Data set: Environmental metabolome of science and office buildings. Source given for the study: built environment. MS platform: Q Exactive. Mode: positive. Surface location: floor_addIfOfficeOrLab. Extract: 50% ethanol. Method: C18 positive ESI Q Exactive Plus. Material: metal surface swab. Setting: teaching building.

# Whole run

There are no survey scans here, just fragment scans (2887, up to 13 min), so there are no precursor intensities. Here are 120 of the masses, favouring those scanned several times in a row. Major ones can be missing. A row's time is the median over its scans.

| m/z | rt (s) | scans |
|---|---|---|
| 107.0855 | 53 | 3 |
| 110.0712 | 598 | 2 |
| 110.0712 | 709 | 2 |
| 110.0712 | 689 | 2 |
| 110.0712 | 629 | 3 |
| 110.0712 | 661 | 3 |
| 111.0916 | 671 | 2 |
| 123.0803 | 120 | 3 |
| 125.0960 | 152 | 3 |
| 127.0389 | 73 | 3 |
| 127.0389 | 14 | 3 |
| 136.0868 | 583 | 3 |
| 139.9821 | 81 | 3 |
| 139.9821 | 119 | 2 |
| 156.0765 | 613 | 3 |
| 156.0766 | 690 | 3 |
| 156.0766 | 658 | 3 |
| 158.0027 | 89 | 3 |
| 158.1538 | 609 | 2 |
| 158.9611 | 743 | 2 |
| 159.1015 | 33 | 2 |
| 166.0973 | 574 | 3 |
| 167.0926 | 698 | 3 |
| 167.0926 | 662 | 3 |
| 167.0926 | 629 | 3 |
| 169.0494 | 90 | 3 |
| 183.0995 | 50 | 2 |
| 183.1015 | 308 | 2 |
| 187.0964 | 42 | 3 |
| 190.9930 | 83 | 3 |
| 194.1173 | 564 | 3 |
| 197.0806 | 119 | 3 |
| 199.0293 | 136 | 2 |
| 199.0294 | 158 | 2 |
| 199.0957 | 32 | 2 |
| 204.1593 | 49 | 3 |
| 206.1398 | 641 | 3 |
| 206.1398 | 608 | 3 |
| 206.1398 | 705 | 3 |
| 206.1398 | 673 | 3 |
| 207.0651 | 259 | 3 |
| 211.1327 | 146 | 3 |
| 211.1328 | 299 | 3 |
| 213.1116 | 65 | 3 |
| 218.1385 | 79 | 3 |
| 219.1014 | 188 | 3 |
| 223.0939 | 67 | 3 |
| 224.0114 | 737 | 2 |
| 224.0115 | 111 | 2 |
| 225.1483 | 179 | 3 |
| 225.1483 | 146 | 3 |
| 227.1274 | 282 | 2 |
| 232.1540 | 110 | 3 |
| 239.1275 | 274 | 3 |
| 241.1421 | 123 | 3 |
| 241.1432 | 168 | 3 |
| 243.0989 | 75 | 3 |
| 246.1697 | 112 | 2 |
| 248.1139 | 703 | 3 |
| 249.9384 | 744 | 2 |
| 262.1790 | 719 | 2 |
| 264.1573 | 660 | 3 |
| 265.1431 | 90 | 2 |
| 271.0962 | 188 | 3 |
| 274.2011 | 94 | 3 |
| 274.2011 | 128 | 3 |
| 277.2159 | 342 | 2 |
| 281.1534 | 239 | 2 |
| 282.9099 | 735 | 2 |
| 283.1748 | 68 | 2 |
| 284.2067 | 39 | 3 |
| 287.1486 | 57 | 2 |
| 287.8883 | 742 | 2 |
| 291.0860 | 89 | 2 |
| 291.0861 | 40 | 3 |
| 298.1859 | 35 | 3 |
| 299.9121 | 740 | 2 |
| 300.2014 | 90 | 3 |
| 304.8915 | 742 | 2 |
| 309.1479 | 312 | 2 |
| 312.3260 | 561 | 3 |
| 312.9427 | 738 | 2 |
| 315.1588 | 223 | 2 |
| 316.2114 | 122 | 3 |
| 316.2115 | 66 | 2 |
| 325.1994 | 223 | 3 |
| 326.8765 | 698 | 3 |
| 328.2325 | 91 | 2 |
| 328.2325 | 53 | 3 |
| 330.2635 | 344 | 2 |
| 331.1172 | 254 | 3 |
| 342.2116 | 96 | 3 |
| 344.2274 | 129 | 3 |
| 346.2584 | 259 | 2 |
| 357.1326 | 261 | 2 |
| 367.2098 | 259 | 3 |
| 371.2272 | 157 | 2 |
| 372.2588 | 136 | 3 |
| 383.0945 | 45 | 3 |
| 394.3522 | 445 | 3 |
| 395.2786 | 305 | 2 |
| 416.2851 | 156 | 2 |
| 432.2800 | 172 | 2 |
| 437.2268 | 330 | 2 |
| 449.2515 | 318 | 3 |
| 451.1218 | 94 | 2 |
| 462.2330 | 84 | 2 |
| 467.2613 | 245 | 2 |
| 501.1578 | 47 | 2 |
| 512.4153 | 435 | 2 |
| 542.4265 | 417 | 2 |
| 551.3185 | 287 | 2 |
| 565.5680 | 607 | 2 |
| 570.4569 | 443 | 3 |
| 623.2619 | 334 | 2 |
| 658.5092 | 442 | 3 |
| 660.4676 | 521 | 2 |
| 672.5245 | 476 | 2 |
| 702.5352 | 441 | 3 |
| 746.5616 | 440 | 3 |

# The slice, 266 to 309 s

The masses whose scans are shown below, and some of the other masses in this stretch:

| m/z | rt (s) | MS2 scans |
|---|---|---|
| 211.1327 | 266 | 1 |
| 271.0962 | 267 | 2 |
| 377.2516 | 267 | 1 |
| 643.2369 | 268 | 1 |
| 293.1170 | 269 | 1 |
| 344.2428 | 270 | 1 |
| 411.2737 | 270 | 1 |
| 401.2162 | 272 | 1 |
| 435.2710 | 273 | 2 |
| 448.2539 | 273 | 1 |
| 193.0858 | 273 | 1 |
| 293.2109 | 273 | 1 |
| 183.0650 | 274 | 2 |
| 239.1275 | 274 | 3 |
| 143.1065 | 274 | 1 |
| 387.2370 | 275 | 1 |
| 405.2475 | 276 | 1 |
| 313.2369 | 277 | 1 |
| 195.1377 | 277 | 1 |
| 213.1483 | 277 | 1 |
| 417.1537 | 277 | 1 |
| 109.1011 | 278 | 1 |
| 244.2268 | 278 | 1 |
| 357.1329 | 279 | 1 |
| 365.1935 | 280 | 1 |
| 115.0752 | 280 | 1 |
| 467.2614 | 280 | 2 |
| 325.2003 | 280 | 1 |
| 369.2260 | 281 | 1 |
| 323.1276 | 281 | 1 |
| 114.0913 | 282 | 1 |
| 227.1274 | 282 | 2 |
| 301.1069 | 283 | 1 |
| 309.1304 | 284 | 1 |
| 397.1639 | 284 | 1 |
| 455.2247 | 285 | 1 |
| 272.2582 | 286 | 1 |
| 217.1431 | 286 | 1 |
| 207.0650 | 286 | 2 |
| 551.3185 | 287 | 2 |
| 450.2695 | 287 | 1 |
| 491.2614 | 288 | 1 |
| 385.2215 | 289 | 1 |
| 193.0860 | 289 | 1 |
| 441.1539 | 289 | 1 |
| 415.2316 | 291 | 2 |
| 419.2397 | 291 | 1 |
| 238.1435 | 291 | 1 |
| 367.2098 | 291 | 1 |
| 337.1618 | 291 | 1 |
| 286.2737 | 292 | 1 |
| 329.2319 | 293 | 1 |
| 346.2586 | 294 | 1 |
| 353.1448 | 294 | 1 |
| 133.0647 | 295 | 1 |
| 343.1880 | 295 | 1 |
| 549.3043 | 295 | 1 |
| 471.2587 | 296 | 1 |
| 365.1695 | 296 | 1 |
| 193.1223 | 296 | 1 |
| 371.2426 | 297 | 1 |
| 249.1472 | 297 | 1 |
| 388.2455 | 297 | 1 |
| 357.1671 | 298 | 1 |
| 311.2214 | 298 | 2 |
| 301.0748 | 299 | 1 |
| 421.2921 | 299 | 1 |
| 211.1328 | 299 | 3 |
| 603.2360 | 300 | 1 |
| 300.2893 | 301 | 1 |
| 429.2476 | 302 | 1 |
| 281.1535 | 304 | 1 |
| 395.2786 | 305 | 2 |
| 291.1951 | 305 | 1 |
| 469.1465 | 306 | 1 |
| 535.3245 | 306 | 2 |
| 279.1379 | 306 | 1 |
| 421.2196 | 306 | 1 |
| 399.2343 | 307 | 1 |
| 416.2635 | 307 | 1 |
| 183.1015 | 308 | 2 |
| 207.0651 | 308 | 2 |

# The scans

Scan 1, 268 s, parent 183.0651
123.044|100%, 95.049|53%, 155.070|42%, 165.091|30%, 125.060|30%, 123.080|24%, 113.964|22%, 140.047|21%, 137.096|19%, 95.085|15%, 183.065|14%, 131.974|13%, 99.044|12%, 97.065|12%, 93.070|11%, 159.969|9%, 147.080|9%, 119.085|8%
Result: Formula C9H10O4, ion [M+H]+. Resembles Syringaldehyde (COc1cc(C=O)cc(OC)c1O) but not peak for peak; possibly an isomer. (Benzenoids / Phenols).
Peak formulas, by exact mass: 95.049 C6H7O+ (C3H4O3 lost); 123.044 C7H7O2+ (C2H4O2 lost); 140.047 C7H8O3+•; 155.070 C8H11O3+ (CO lost); 183.065 C9H11O4+ (precursor)

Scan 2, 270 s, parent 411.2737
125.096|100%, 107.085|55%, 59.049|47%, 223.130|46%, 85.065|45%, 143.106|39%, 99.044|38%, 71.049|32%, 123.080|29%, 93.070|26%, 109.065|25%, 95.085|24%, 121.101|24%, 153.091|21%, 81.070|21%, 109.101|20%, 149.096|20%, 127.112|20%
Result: Likely formula C23H38O6 ([M+H]+, ion C23H39O6+).
Peak formulas, by exact mass: 59.049 C3H7O+; 71.049 C4H7O+; 81.070 C6H9+; 85.065 C5H9O+; 93.070 C7H9+; 95.085 C7H11+; 99.044 C5H7O2+; 107.085 C8H11+; 109.065 C7H9O+; 109.101 C8H13+; 121.101 C9H13+; 123.080 C8H11O+; 125.096 C8H13O+; 127.112 C8H15O+; 143.106 C8H15O2+; 149.096 C10H13O+; 153.091 C9H13O2+

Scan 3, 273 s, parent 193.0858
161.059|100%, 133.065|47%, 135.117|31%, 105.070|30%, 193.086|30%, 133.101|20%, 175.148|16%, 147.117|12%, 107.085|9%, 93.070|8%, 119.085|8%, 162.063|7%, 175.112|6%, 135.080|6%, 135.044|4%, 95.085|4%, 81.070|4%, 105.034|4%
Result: Composition C11H13O3+; not identified further.
Peak formulas, by exact mass: 93.070 C7H9+ (C4H4O3 lost); 105.070 C8H9+ (C3H4O3 lost); 107.085 C8H11+ (C3H2O3 lost); 119.085 C9H11+ (C2H2O3 lost); 133.065 C9H9O+ (C2H4O2 lost); 135.044 C8H7O2+ (C3H6O lost); 135.080 C9H11O+ (C2H2O2 lost); 161.059 C10H9O2+ (CH4O lost); 193.086 C11H13O3+ (precursor)

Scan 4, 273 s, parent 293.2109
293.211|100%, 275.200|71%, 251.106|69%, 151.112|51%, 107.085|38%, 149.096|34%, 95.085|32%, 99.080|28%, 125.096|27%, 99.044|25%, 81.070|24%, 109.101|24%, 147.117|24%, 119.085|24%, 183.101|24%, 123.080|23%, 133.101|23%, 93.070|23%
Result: Composition C18H29O3+; not identified further.
Peak formulas, by exact mass: 81.070 C6H9+; 93.070 C7H9+; 95.085 C7H11+ (C11H18O3 lost); 99.044 C5H7O2+ (C13H22O lost); 99.080 C6H11O+ (C12H18O2 lost); 107.085 C8H11+ (C10H18O3 lost); 109.101 C8H13+ (C10H16O3 lost); 119.085 C9H11+ (C9H18O3 lost); 123.080 C8H11O+ (C10H18O2 lost); 125.096 C8H13O+ (C10H16O2 lost); 133.101 C10H13+ (C8H16O3 lost); 147.117 C11H15+ (C7H14O3 lost); 149.096 C10H13O+ (C8H16O2 lost); 151.112 C10H15O+ (C8H14O2 lost); 183.101 C10H15O3+ (C8H14 lost); 275.200 C18H27O2+ (H2O lost); 293.211 C18H29O3+ (precursor)

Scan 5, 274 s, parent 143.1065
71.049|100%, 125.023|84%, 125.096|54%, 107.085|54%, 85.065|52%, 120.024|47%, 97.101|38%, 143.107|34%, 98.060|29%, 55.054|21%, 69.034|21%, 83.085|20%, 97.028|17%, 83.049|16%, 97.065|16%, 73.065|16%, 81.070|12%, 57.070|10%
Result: Composition C8H15O2+; not identified further.
Peak formulas, by exact mass: 55.054 C4H7+ (C4H8O2 lost); 57.070 C4H9+ (C4H6O2 lost); 69.034 C4H5O+ (C4H10O lost); 71.049 C4H7O+ (C4H8O lost); 73.065 C4H9O+ (C4H6O lost); 81.070 C6H9+ (C2H6O2 lost); 83.049 C5H7O+ (C3H8O lost); 83.085 C6H11+ (C2H4O2 lost); 85.065 C5H9O+ (C3H6O lost); 97.065 C6H9O+ (C2H6O lost); 97.101 C7H13+ (CH2O2 lost); 107.085 C8H11+ (2 H2O lost); 125.096 C8H13O+ (H2O lost); 143.107 C8H15O2+ (precursor)

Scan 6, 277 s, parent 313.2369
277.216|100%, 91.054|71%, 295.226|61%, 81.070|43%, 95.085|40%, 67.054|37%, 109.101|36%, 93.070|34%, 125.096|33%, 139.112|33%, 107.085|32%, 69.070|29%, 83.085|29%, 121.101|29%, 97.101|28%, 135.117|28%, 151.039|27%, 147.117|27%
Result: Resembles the [M+H-H2O]+ spectrum of FA 18:2;O3 (m/z 311.2217); the precursor differs by +H2. That gives C18H33O4+. Most simply two more hydrogens (a reduced form), position undetermined. The link is tentative.
Peak formulas, by exact mass: 67.054 C5H7+; 69.070 C5H9+; 81.070 C6H9+; 83.085 C6H11+; 91.054 C7H7+; 93.070 C7H9+; 95.085 C7H11+; 97.101 C7H13+; 107.085 C8H11+; 109.101 C8H13+; 121.101 C9H13+ (C9H20O4 lost); 125.096 C8H13O+ (C10H20O3 lost); 135.117 C10H15+ (C8H18O4 lost); 139.112 C9H15O+ (C9H18O3 lost); 147.117 C11H15+; 277.216 C18H29O2+ (2 H2O lost); 295.226 C18H31O3+ (H2O lost)

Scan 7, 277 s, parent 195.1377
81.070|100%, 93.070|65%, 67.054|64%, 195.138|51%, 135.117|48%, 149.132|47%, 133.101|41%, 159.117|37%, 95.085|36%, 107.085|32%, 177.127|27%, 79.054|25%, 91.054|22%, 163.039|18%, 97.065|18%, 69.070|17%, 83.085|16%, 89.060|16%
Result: Composition C12H19O2+; not identified further.
Peak formulas, by exact mass: 67.054 C5H7+ (C7H12O2 lost); 69.070 C5H9+ (C7H10O2 lost); 79.054 C6H7+ (C6H12O2 lost); 81.070 C6H9+ (C6H10O2 lost); 83.085 C6H11+ (C6H8O2 lost); 91.054 C7H7+ (C5H12O2 lost); 93.070 C7H9+ (C5H10O2 lost); 95.085 C7H11+ (C5H8O2 lost); 97.065 C6H9O+ (C6H10O lost); 107.085 C8H11+ (C4H8O2 lost); 133.101 C10H13+ (C2H6O2 lost); 135.117 C10H15+ (C2H4O2 lost); 149.132 C11H17+ (CH2O2 lost); 159.117 C12H15+ (2 H2O lost); 177.127 C12H17O+ (H2O lost); 195.138 C12H19O2+ (precursor)

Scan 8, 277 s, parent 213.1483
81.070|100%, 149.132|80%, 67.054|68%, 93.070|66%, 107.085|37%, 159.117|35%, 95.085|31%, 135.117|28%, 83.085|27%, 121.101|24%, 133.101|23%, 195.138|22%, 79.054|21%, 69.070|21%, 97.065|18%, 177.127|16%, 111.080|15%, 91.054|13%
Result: Composition C12H21O3+; not identified further.
Peak formulas, by exact mass: 67.054 C5H7+ (C7H14O3 lost); 69.070 C5H9+ (C7H12O3 lost); 79.054 C6H7+ (C6H14O3 lost); 81.070 C6H9+ (C6H12O3 lost); 83.085 C6H11+ (C6H10O3 lost); 91.054 C7H7+; 93.070 C7H9+ (C5H12O3 lost); 95.085 C7H11+ (C5H10O3 lost); 97.065 C6H9O+ (C6H12O2 lost); 107.085 C8H11+ (C4H10O3 lost); 111.080 C7H11O+ (C5H10O2 lost); 121.101 C9H13+ (C3H8O3 lost); 133.101 C10H13+; 135.117 C10H15+ (C2H6O3 lost); 149.132 C11H17+ (CH2O2 + H2O lost); 159.117 C12H15+ (3 H2O lost); 177.127 C12H17O+ (2 H2O lost); 195.138 C12H19O2+ (H2O lost)

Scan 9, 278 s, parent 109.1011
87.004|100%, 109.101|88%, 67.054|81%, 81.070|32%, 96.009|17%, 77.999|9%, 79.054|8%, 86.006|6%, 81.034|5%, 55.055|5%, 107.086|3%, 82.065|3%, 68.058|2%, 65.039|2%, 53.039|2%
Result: Composition C8H13+; not identified further.

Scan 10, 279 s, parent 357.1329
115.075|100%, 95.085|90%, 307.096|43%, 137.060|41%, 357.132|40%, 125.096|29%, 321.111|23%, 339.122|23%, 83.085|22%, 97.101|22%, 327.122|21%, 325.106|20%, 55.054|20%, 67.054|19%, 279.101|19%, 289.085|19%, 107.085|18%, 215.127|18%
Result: Composition C20H21O6+; not identified further.
Peak formulas, by exact mass: 55.054 C4H7+; 67.054 C5H7+; 83.085 C6H11+; 95.085 C7H11+; 97.101 C7H13+; 107.085 C8H11+; 115.075 C6H11O2+; 125.096 C8H13O+; 137.060 C8H9O2+; 279.101 C18H15O3+ (C2H6O3 lost); 289.085 C19H13O3+; 307.096 C19H15O4+; 321.111 C20H17O4+ (2 H2O lost); 325.106 C19H17O5+ (CH4O lost); 327.122 C19H19O5+ (CH2O lost); 339.122 C20H19O5+ (H2O lost); 357.132 C20H21O6+ (precursor)

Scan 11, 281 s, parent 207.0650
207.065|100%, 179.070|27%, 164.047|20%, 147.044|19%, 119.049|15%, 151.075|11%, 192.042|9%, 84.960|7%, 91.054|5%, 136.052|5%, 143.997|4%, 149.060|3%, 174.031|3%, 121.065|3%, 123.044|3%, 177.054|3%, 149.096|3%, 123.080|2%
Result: Likely formula C11H10O4 ([M+H]+, ion C11H11O4+).
Peak formulas, by exact mass: 91.054 C7H7+ (C4H4O4 lost); 119.049 C8H7O+ (C3H4O3 lost); 121.065 C8H9O+ (C3H2O3 lost); 123.044 C7H7O2+ (C4H4O2 lost); 123.080 C8H11O+ (C3O3 lost); 136.052 C8H8O2+•; 147.044 C9H7O2+ (C2H4O2 lost); 149.060 C9H9O2+ (C2H2O2 lost); 151.075 C9H11O2+ (C2O2 lost); 164.047 C9H8O3+•; 174.031 C10H6O3+•; 177.054 C10H9O3+ (CH2O lost); 179.070 C10H11O3+ (CO lost); 192.042 C10H8O4+•; 207.065 C11H11O4+ (precursor)

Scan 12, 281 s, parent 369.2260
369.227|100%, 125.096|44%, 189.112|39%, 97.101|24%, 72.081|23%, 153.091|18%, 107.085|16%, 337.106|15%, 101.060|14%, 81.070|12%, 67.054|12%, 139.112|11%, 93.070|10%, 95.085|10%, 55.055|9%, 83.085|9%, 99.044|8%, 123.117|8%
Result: Composition C20H33O6+; not identified further.
Peak formulas, by exact mass: 55.055 C4H7+; 67.054 C5H7+; 81.070 C6H9+; 83.085 C6H11+; 93.070 C7H9+; 95.085 C7H11+; 97.101 C7H13+; 99.044 C5H7O2+; 101.060 C5H9O2+; 107.085 C8H11+; 123.117 C9H15+; 125.096 C8H13O+; 139.112 C9H15O+; 153.091 C9H13O2+; 189.112 C9H17O4+ (C11H16O2 lost); 369.227 C20H33O6+ (precursor)

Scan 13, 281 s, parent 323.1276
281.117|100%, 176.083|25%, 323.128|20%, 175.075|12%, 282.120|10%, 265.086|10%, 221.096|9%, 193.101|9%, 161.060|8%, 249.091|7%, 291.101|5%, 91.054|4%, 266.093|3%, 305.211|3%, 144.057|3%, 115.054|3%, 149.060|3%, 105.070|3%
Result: Composition C20H19O4+; not identified further.
Peak formulas, by exact mass: 91.054 C7H7+; 161.060 C10H9O2+ (C10H10O2 lost); 175.075 C11H11O2+ (C9H8O2 lost); 176.083 C11H12O2+•; 193.101 C15H13+ (C5H6O4 lost); 221.096 C16H13O+ (C4H6O3 lost); 249.091 C17H13O2+ (C3H6O2 lost); 265.086 C17H13O3+ (C3H6O lost); 281.117 C18H17O3+ (C2H2O lost); 291.101 C19H15O3+ (CH4O lost); 323.128 C20H19O4+ (precursor)

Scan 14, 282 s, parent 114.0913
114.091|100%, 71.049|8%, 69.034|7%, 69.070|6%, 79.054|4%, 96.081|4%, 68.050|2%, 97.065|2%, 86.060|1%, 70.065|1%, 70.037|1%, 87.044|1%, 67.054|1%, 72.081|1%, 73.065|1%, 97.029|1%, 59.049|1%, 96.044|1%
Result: Composition C6H12NO+; not identified further.
Peak formulas, by exact mass: 59.049 C3H7O+ (C3H5N lost); 67.054 C5H7+ (CH5NO lost); 68.050 C4H6N+ (C2H6O lost); 69.034 C4H5O+ (C2H7N lost); 69.070 C5H9+ (CH3NO lost); 70.065 C4H8N+ (C2H4O lost); 71.049 C4H7O+ (C2H5N lost); 72.081 C4H10N+ (C2H2O lost); 73.065 C4H9O+ (C2H3N lost); 79.054 C6H7+ (H2O + NH3 lost); 86.060 C4H8NO+ (C2H4 lost); 96.081 C6H10N+ (H2O lost); 97.065 C6H9O+ (NH3 lost); 114.091 C6H12NO+ (precursor)

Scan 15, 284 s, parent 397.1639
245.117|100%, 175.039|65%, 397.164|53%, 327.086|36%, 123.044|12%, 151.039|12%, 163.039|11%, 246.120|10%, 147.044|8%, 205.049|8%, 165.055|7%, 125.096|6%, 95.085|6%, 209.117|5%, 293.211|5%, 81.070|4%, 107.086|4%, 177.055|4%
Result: Tentative composition C23H25O6+.
Peak formulas, by exact mass: 81.070 C6H9+; 95.085 C7H11+; 107.086 C8H11+; 123.044 C7H7O2+; 125.096 C8H13O+; 147.044 C9H7O2+; 151.039 C8H7O3+; 163.039 C9H7O3+; 165.055 C9H9O3+; 175.039 C10H7O3+; 205.049 C11H9O4+ (C12H16O2 lost); 209.117 C12H17O3+ (C11H8O3 lost); 245.117 C15H17O3+ (C8H8O3 lost); 327.086 C18H15O6+ (C5H10 lost); 397.164 C23H25O6+ (precursor)

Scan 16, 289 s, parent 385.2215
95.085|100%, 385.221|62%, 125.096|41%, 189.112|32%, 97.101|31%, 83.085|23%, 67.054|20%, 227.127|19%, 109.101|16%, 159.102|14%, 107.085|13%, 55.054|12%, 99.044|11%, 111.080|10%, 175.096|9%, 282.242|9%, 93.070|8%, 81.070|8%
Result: Composition C20H33O7+; not identified further. This ion alone may not settle the call.
Peak formulas, by exact mass: 55.054 C4H7+; 67.054 C5H7+; 81.070 C6H9+; 83.085 C6H11+; 93.070 C7H9+; 95.085 C7H11+; 97.101 C7H13+; 99.044 C5H7O2+; 107.085 C8H11+; 109.101 C8H13+; 111.080 C7H11O+; 125.096 C8H13O+; 159.102 C8H15O3+; 175.096 C8H15O4+; 189.112 C9H17O4+ (C11H16O3 lost); 227.127 C12H19O4+ (C8H14O3 lost); 385.221 C20H33O7+ (precursor)

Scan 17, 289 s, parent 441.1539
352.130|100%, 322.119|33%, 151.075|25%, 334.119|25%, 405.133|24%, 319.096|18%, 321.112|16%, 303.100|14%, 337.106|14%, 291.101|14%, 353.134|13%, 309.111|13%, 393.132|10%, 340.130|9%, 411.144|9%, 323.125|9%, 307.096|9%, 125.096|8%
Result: Tentative composition C24H25O8+.
Peak formulas, by exact mass: 125.096 C8H13O+; 151.075 C9H11O2+; 291.101 C19H15O3+ (C5H10O5 lost); 303.100 C20H15O3+ (C4H10O5 lost); 307.096 C19H15O4+ (C5H10O4 lost); 309.111 C19H17O4+ (C5H8O4 lost); 319.096 C20H15O4+ (C4H10O4 lost); 321.112 C20H17O4+ (C4H8O4 lost); 322.119 C20H18O4+•; 334.119 C21H18O4+•; 337.106 C20H17O5+ (C4H8O3 lost); 352.130 C21H20O5+•; 393.132 C23H21O6+ (CH4O2 lost); 405.133 C24H21O6+ (2 H2O lost); 411.144 C23H23O7+ (CH2O lost)

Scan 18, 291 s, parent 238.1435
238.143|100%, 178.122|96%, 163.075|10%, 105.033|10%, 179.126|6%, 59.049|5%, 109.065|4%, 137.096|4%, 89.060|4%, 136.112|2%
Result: Composition C13H20NO3+; not identified further.
Peak formulas, by exact mass: 59.049 C3H7O+ (C10H13NO2 lost); 105.033 C7H5O+ (C6H15NO2 lost); 109.065 C7H9O+ (C6H11NO2 lost); 137.096 C9H13O+ (C4H7NO2 lost); 163.075 C10H11O2+ (C3H9NO lost); 178.122 C11H16NO+ (C2H4O2 lost); 238.143 C13H20NO3+ (precursor)

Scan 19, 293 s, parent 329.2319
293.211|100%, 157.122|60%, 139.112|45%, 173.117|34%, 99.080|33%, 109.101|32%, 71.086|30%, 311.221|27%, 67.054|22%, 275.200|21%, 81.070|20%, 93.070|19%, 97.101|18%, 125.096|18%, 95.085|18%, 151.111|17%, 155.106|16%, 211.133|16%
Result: Composition C18H33O5+; not identified further.
Peak formulas, by exact mass: 67.054 C5H7+; 71.086 C5H11+; 81.070 C6H9+; 93.070 C7H9+; 95.085 C7H11+; 97.101 C7H13+; 99.080 C6H11O+; 109.101 C8H13+; 125.096 C8H13O+; 139.112 C9H15O+ (C9H18O4 lost); 151.111 C10H15O+ (C8H18O4 lost); 155.106 C9H15O2+ (C9H18O3 lost); 157.122 C9H17O2+ (C9H16O3 lost); 173.117 C9H17O3+ (C9H16O2 lost); 211.133 C12H19O3+ (C6H14O2 lost); 275.200 C18H27O2+ (3 H2O lost); 293.211 C18H29O3+ (2 H2O lost); 311.221 C18H31O4+ (H2O lost)

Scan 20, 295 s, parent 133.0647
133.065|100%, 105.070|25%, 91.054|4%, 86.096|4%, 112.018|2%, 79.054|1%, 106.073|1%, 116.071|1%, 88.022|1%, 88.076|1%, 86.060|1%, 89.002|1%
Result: Losses from the precursor: CO to 105.070, C2H2O to 91.054. By mass alone: 105.070 C8H9+, 91.054 C7H7+, 86.096 C5H12N+. Often a marker: 91.054 (benzyl or tropylium), 86.096 (leucine or isoleucine immonium); isomers are possible.

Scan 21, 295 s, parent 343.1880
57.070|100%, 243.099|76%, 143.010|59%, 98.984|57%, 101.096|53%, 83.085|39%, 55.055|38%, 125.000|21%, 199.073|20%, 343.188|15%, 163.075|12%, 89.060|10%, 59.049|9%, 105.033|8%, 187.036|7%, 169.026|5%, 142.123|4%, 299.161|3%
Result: Likely formula C14H31O7P ([M+H]+, ion C14H32O7P+). Class: Organic phosphoric acids and derivatives.
Peak formulas, by exact mass: 55.055 C4H7+; 57.070 C4H9+; 59.049 C3H7O+; 83.085 C6H11+; 89.060 C4H9O2+; 98.984 H4O4P+; 101.096 C6H13O+; 105.033 C7H5O+; 125.000 C2H6O4P+; 143.010 C2H8O5P+; 163.075 C10H11O2+; 169.026 C4H10O5P+ (C10H22O2 lost); 187.036 C4H12O6P+ (C10H20O lost); 199.073 C6H16O5P+ (C8H16O2 lost); 243.099 C8H20O6P+ (C6H12O lost); 343.188 C14H32O7P+ (precursor)

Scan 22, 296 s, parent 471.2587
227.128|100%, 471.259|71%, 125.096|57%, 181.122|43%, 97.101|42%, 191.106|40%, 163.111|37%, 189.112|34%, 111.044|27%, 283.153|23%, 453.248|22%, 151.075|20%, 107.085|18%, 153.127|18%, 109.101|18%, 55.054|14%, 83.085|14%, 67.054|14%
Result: Tentative composition C24H39O9+.
Peak formulas, by exact mass: 55.054 C4H7+; 67.054 C5H7+; 83.085 C6H11+; 97.101 C7H13+; 107.085 C8H11+; 109.101 C8H13+; 111.044 C6H7O2+; 125.096 C8H13O+; 151.075 C9H11O2+; 153.127 C10H17O+; 163.111 C11H15O+; 181.122 C11H17O2+; 189.112 C9H17O4+; 191.106 C12H15O2+; 227.128 C12H19O4+; 283.153 C15H23O5+ (C9H16O4 lost); 453.248 C24H37O8+ (H2O lost); 471.259 C24H39O9+ (precursor)

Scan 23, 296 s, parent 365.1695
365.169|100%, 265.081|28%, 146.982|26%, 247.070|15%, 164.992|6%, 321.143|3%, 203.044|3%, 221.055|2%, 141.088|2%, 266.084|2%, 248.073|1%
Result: Comes out with scan 21, and together they fit one molecule, C14H31O7P, as [M+H]+ there and [M+Na]+ here. Likely bis(2-butoxyethyl) 2-hydroxyethyl phosphate, CCCCOCCOP(=O)(OCCO)OCCOCCCC (C14H31O7P, [M+Na]+). Class: Organic phosphoric acids and derivatives.
Peak formulas, by exact mass: 141.088 C6H14NaO2+; 146.982 C2H5NaO4P+; 164.992 C2H7NaO5P+; 203.044 C6H13NaO4P+ (C8H18O3 lost); 221.055 C6H15NaO5P+ (C8H16O2 lost); 247.070 C8H17NaO5P+ (C6H14O2 lost); 265.081 C8H19NaO6P+ (C6H12O lost); 321.143 C12H27NaO6P+ (C2H4O lost); 365.169 C14H31NaO7P+ (precursor)
Possible structures for C14H31O7P [M+Na]+ (probability): bis(2-butoxyethyl) 2-hydroxyethyl phosphate, CCCCOCCOP(=O)(OCCO)OCCOCCCC (0.74); other (0.26)

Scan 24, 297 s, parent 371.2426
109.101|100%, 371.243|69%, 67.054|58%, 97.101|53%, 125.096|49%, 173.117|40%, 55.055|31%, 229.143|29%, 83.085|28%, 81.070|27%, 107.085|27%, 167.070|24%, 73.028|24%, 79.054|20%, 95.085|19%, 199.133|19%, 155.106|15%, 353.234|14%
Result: Likely formula C20H34O6 ([M+H]+, ion C20H35O6+).
Peak formulas, by exact mass: 55.055 C4H7+; 67.054 C5H7+; 73.028 C3H5O2+; 79.054 C6H7+; 81.070 C6H9+; 83.085 C6H11+; 95.085 C7H11+; 97.101 C7H13+; 107.085 C8H11+; 109.101 C8H13+; 125.096 C8H13O+; 155.106 C9H15O2+; 167.070 C9H11O3+; 173.117 C9H17O3+ (C11H18O3 lost); 199.133 C11H19O3+ (C9H16O3 lost); 229.143 C12H21O4+ (C8H14O2 lost); 371.243 C20H35O6+ (precursor)

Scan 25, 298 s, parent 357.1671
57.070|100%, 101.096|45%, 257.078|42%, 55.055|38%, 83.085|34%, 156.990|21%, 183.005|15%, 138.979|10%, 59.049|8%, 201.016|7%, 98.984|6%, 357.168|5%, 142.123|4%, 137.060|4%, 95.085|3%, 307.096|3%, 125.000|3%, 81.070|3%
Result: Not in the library, but it fragments like Bis(2-butoxyethyl) hydrogen phosphate (CCCCOCCOP(=O)(O)OCCOCCCC) offset by +58.0055 = +C2H2O2. Ion C14H30O8P+, neutral C14H29O8P. The link is tentative.
Peak formulas, by exact mass: 55.055 C4H7+; 57.070 C4H9+; 59.049 C3H7O+; 83.085 C6H11+; 98.984 H4O4P+; 101.096 C6H13O+; 156.990 C2H6O6P+; 201.016 C4H10O7P+ (C10H20O lost); 257.078 C8H18O7P+ (C6H12O lost); 357.168 C14H30O8P+ (precursor)

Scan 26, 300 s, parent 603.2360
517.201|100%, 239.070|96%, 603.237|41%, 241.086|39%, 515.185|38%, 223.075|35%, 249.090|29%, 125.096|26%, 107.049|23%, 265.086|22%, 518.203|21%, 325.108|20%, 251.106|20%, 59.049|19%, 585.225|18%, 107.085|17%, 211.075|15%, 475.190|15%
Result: Losses from the precursor: H2O to 585.225. Ranked ion formulas (unconfirmed): C38H35O7+, score 0.75; C30H39N2O9S+, score 0.09. If right, neutral C38H34O7, [M+H]+. If C38H35O7+: assigned product ions: 585.225 C38H33O6+, 517.201 C34H29O5+, 515.185 C34H27O5+, 475.190 C32H27O4+, 265.086 C17H13O3+, 251.106 C17H15O2+, 249.090 C17H13O2+, 241.086 C15H13O3+, 239.070 C15H11O3+, 223.075 C15H11O2+, 211.075 C14H11O2+, 125.096 C8H13O+, 107.085 C8H11+, 107.049 C7H7O+, 59.049 C3H7O+.

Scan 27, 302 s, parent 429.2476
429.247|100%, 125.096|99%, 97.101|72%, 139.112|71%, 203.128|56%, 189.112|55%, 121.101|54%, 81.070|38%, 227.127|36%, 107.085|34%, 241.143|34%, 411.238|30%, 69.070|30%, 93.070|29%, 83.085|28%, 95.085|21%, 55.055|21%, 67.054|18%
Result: Composition C22H37O8+; not identified further. May be an in-source fragment.
Peak formulas, by exact mass: 55.055 C4H7+; 67.054 C5H7+; 69.070 C5H9+; 81.070 C6H9+; 83.085 C6H11+; 93.070 C7H9+; 95.085 C7H11+; 97.101 C7H13+; 107.085 C8H11+; 121.101 C9H13+; 125.096 C8H13O+; 139.112 C9H15O+; 189.112 C9H17O4+; 203.128 C10H19O4+; 227.127 C12H19O4+; 241.143 C13H21O4+ (C9H16O4 lost); 411.238 C22H35O7+ (H2O lost); 429.247 C22H37O8+ (precursor)

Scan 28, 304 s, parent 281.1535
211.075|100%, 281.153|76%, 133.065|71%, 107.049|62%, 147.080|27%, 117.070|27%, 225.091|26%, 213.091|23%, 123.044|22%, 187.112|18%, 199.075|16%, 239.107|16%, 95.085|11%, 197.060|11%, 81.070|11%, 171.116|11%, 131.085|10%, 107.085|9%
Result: Likely formula C19H20O2 ([M+H]+, ion C19H21O2+).
Peak formulas, by exact mass: 81.070 C6H9+; 95.085 C7H11+ (C12H10O2 lost); 107.049 C7H7O+ (C12H14O lost); 107.085 C8H11+ (C11H10O2 lost); 117.070 C9H9+ (C10H12O2 lost); 123.044 C7H7O2+ (C12H14 lost); 131.085 C10H11+ (C9H10O2 lost); 133.065 C9H9O+ (C10H12O lost); 147.080 C10H11O+ (C9H10O lost); 171.116 C13H15+ (C6H6O2 lost); 187.112 C13H15O+ (C6H6O lost); 197.060 C13H9O2+ (C6H12 lost); 199.075 C13H11O2+ (C6H10 lost); 211.075 C14H11O2+ (C5H10 lost); 213.091 C14H13O2+ (C5H8 lost); 225.091 C15H13O2+ (C4H8 lost); 239.107 C16H15O2+ (C3H6 lost); 281.153 C19H21O2+ (precursor)
Possible structures for C19H20O2 [M+H]+ (probability): Oc1ccc2cc1Oc1ccc(cc1)CCCC=CCC2 (0.46); other (0.54)

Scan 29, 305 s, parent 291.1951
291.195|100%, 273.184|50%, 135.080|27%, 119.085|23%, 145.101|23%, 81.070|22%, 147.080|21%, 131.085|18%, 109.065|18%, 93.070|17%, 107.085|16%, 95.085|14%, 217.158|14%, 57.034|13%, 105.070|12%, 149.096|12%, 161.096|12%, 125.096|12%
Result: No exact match. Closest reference: FA 18:2;O3 ([M+H-2H2O]+ 293.2111), shifted by -2.0157 (-H2). That gives C18H27O3+. The scaffold is a hypothesis.
Peak formulas, by exact mass: 81.070 C6H9+; 93.070 C7H9+ (C11H18O3 lost); 95.085 C7H11+ (C11H16O3 lost); 105.070 C8H9+ (C10H18O3 lost); 107.085 C8H11+ (C10H16O3 lost); 109.065 C7H9O+ (C11H18O2 lost); 119.085 C9H11+ (C9H16O3 lost); 125.096 C8H13O+ (C10H14O2 lost); 131.085 C10H11+ (C8H16O3 lost); 135.080 C9H11O+ (C9H16O2 lost); 145.101 C11H13+ (C7H14O3 lost); 147.080 C10H11O+ (C8H16O2 lost); 149.096 C10H13O+ (C8H14O2 lost); 161.096 C11H13O+ (C7H14O2 lost); 273.184 C18H25O2+ (H2O lost); 291.195 C18H27O3+ (precursor)

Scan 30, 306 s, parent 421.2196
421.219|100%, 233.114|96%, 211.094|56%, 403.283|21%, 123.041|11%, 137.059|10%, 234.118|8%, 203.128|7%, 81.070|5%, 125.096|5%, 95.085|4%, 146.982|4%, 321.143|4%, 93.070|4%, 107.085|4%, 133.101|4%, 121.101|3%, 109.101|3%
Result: Likely formula C21H34O7 ([M+Na]+, ion C21H34NaO7+).
Peak formulas, by exact mass: 81.070 C6H9+; 95.085 C7H11+; 123.041 C5H8NaO2+; 125.096 C8H13O+; 137.059 C8H9O2+; 203.128 C10H19O4+; 211.094 C9H16NaO4+; 233.114 C12H18NaO3+ (C9H16O4 lost); 421.219 C21H34NaO7+ (precursor)

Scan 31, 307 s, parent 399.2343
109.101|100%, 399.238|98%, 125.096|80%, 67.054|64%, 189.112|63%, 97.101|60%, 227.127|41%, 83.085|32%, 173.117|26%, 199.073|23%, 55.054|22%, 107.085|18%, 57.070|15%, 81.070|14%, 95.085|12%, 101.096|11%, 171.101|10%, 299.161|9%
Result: By mass alone: 173.117 C9H17O3+, 171.101 C9H15O3+, 125.096 C8H13O+, 109.101 C8H13+, 107.085 C8H11+, 101.096 C6H13O+, 97.101 C7H13+, 95.085 C7H11+, 83.085 C6H11+, 81.070 C6H9+, 67.054 C5H7+, 57.070 C4H9+, 55.054 C4H7+. Ranked ion formulas (unconfirmed): C19H36NaO7+, score 0.10.

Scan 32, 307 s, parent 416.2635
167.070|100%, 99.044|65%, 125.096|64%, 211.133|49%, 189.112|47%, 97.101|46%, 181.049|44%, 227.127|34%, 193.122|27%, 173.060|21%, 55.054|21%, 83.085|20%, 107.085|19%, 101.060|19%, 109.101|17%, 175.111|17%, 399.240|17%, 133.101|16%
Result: Appears at about the same time as scan 30, and together they fit one molecule, C21H34O7, as [M+Na]+ there and [M+NH4]+ here. So this ion is probably C21H38NO7+.
Peak formulas, by exact mass: 55.054 C4H7+; 83.085 C6H11+; 97.101 C7H13+; 99.044 C5H7O2+; 101.060 C5H9O2+; 107.085 C8H11+; 109.101 C8H13+; 125.096 C8H13O+; 133.101 C10H13+; 167.070 C9H11O3+; 173.060 C11H9O2+; 175.111 C12H15O+; 181.049 C9H9O4+; 189.112 C9H17O4+; 193.122 C12H17O2+; 211.133 C12H19O3+; 227.127 C12H19O4+ (C9H19NO3 lost)

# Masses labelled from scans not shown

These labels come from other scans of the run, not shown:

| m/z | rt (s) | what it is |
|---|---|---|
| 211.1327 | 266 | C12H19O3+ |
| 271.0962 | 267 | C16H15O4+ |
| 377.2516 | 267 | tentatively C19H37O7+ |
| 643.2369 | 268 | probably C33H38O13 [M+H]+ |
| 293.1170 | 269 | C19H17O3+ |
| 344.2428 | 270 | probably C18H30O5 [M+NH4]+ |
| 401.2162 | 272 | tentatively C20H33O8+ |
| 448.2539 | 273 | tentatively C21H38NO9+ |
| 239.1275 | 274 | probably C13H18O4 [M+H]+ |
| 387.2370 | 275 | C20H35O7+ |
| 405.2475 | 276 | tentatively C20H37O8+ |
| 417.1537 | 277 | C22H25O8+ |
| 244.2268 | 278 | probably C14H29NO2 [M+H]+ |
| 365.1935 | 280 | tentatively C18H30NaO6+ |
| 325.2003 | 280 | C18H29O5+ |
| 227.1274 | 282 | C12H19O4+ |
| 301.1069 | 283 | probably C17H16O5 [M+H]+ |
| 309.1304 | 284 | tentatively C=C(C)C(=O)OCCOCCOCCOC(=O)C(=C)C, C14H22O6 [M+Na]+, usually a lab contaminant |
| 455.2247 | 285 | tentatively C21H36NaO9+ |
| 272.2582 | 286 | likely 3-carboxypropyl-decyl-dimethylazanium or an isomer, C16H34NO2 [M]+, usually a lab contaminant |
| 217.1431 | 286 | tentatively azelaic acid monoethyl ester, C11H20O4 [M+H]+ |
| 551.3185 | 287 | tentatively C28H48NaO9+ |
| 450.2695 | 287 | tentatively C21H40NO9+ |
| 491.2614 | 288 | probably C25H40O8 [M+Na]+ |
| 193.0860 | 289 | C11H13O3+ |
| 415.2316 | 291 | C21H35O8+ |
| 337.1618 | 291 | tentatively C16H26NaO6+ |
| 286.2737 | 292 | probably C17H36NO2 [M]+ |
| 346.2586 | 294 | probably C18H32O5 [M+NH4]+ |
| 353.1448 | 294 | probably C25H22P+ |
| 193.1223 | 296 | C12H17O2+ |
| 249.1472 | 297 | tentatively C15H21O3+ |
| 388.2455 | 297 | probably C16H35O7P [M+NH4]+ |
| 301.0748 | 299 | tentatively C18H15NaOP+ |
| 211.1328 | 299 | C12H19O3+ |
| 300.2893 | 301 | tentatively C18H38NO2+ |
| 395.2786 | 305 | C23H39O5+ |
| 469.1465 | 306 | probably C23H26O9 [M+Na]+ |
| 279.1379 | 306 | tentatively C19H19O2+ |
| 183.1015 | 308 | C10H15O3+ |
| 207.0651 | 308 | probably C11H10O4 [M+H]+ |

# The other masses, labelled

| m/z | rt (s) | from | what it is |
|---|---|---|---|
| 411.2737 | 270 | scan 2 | probably C23H38O6 [M+H]+ |
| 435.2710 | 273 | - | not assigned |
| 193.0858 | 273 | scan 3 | C11H13O3+ |
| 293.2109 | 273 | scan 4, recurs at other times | C18H29O3+ (perhaps background, or a peak's tail) |
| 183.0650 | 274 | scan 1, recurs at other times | tentatively Syringaldehyde or an isomer, C9H10O4 [M+H]+ (perhaps background, or a peak's tail) |
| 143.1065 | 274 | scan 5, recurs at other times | C8H15O2+ (perhaps background, or a peak's tail) |
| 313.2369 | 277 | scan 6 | C18H33O4+ |
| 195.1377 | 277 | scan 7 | C12H19O2+ |
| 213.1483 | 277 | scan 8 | C12H21O3+ |
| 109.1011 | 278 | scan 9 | probably C8H13+ |
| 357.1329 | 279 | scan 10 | C20H21O6+ |
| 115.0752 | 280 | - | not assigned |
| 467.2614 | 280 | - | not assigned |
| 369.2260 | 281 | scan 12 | C20H33O6+ |
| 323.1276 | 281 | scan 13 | C20H19O4+ |
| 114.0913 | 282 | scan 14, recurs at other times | C6H12NO+ (perhaps background, or a peak's tail) |
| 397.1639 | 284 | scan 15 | tentatively C23H25O6+ |
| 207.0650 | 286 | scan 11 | probably C11H10O4 [M+H]+ |
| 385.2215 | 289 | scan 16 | probably C20H33O7+ |
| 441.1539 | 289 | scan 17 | tentatively C24H25O8+ |
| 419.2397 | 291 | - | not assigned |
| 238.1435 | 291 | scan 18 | C13H20NO3+ |
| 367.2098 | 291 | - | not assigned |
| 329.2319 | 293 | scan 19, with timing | probably [M+H]+ of the molecule that gives 346.2586 (C18H32O5) |
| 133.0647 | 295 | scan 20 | not assigned |
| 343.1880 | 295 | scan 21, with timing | probably [M+H]+ of the molecule that gives 365.1695 (likely bis(2-butoxyethyl) 2-hydroxyethyl phosphate), usually a lab contaminant |
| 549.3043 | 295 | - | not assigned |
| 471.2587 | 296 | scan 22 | tentatively C24H39O9+ |
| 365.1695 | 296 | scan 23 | likely bis(2-butoxyethyl) 2-hydroxyethyl phosphate, C14H31O7P [M+Na]+, usually a lab contaminant |
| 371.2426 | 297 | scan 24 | probably C20H34O6 [M+H]+ |
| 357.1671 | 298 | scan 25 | C14H30O8P+ |
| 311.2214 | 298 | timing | probably [M+H-H2O]+ of the molecule that gives 346.2586 (C18H32O5) |
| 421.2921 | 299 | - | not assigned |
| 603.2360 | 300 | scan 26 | not assigned |
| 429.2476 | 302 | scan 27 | C22H37O8+ |
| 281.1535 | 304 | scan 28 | probably C19H20O2 [M+H]+ |
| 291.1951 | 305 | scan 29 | C18H27O3+ |
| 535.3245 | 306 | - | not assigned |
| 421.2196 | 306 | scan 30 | probably C21H34O7 [M+Na]+ |
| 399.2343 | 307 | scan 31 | not assigned |
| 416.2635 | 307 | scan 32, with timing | probably [M+NH4]+ of the molecule that gives 421.2196 (C21H34O7) |

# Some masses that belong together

- At 294 s, 3 masses probably come from one molecule, C18H32O5: 346.2586 [M+NH4]+, 329.2319 [M+H]+ and 311.2214 [M+H-H2O]+.
- At 296 s, 2 masses probably come from one molecule, likely bis(2-butoxyethyl) 2-hydroxyethyl phosphate (C14H31O7P), usually a lab contaminant: 365.1695 [M+Na]+ and 343.1880 [M+H]+.
- At 306 s, 2 masses probably come from one molecule, C21H34O7: 421.2196 [M+Na]+ and 416.2635 [M+NH4]+.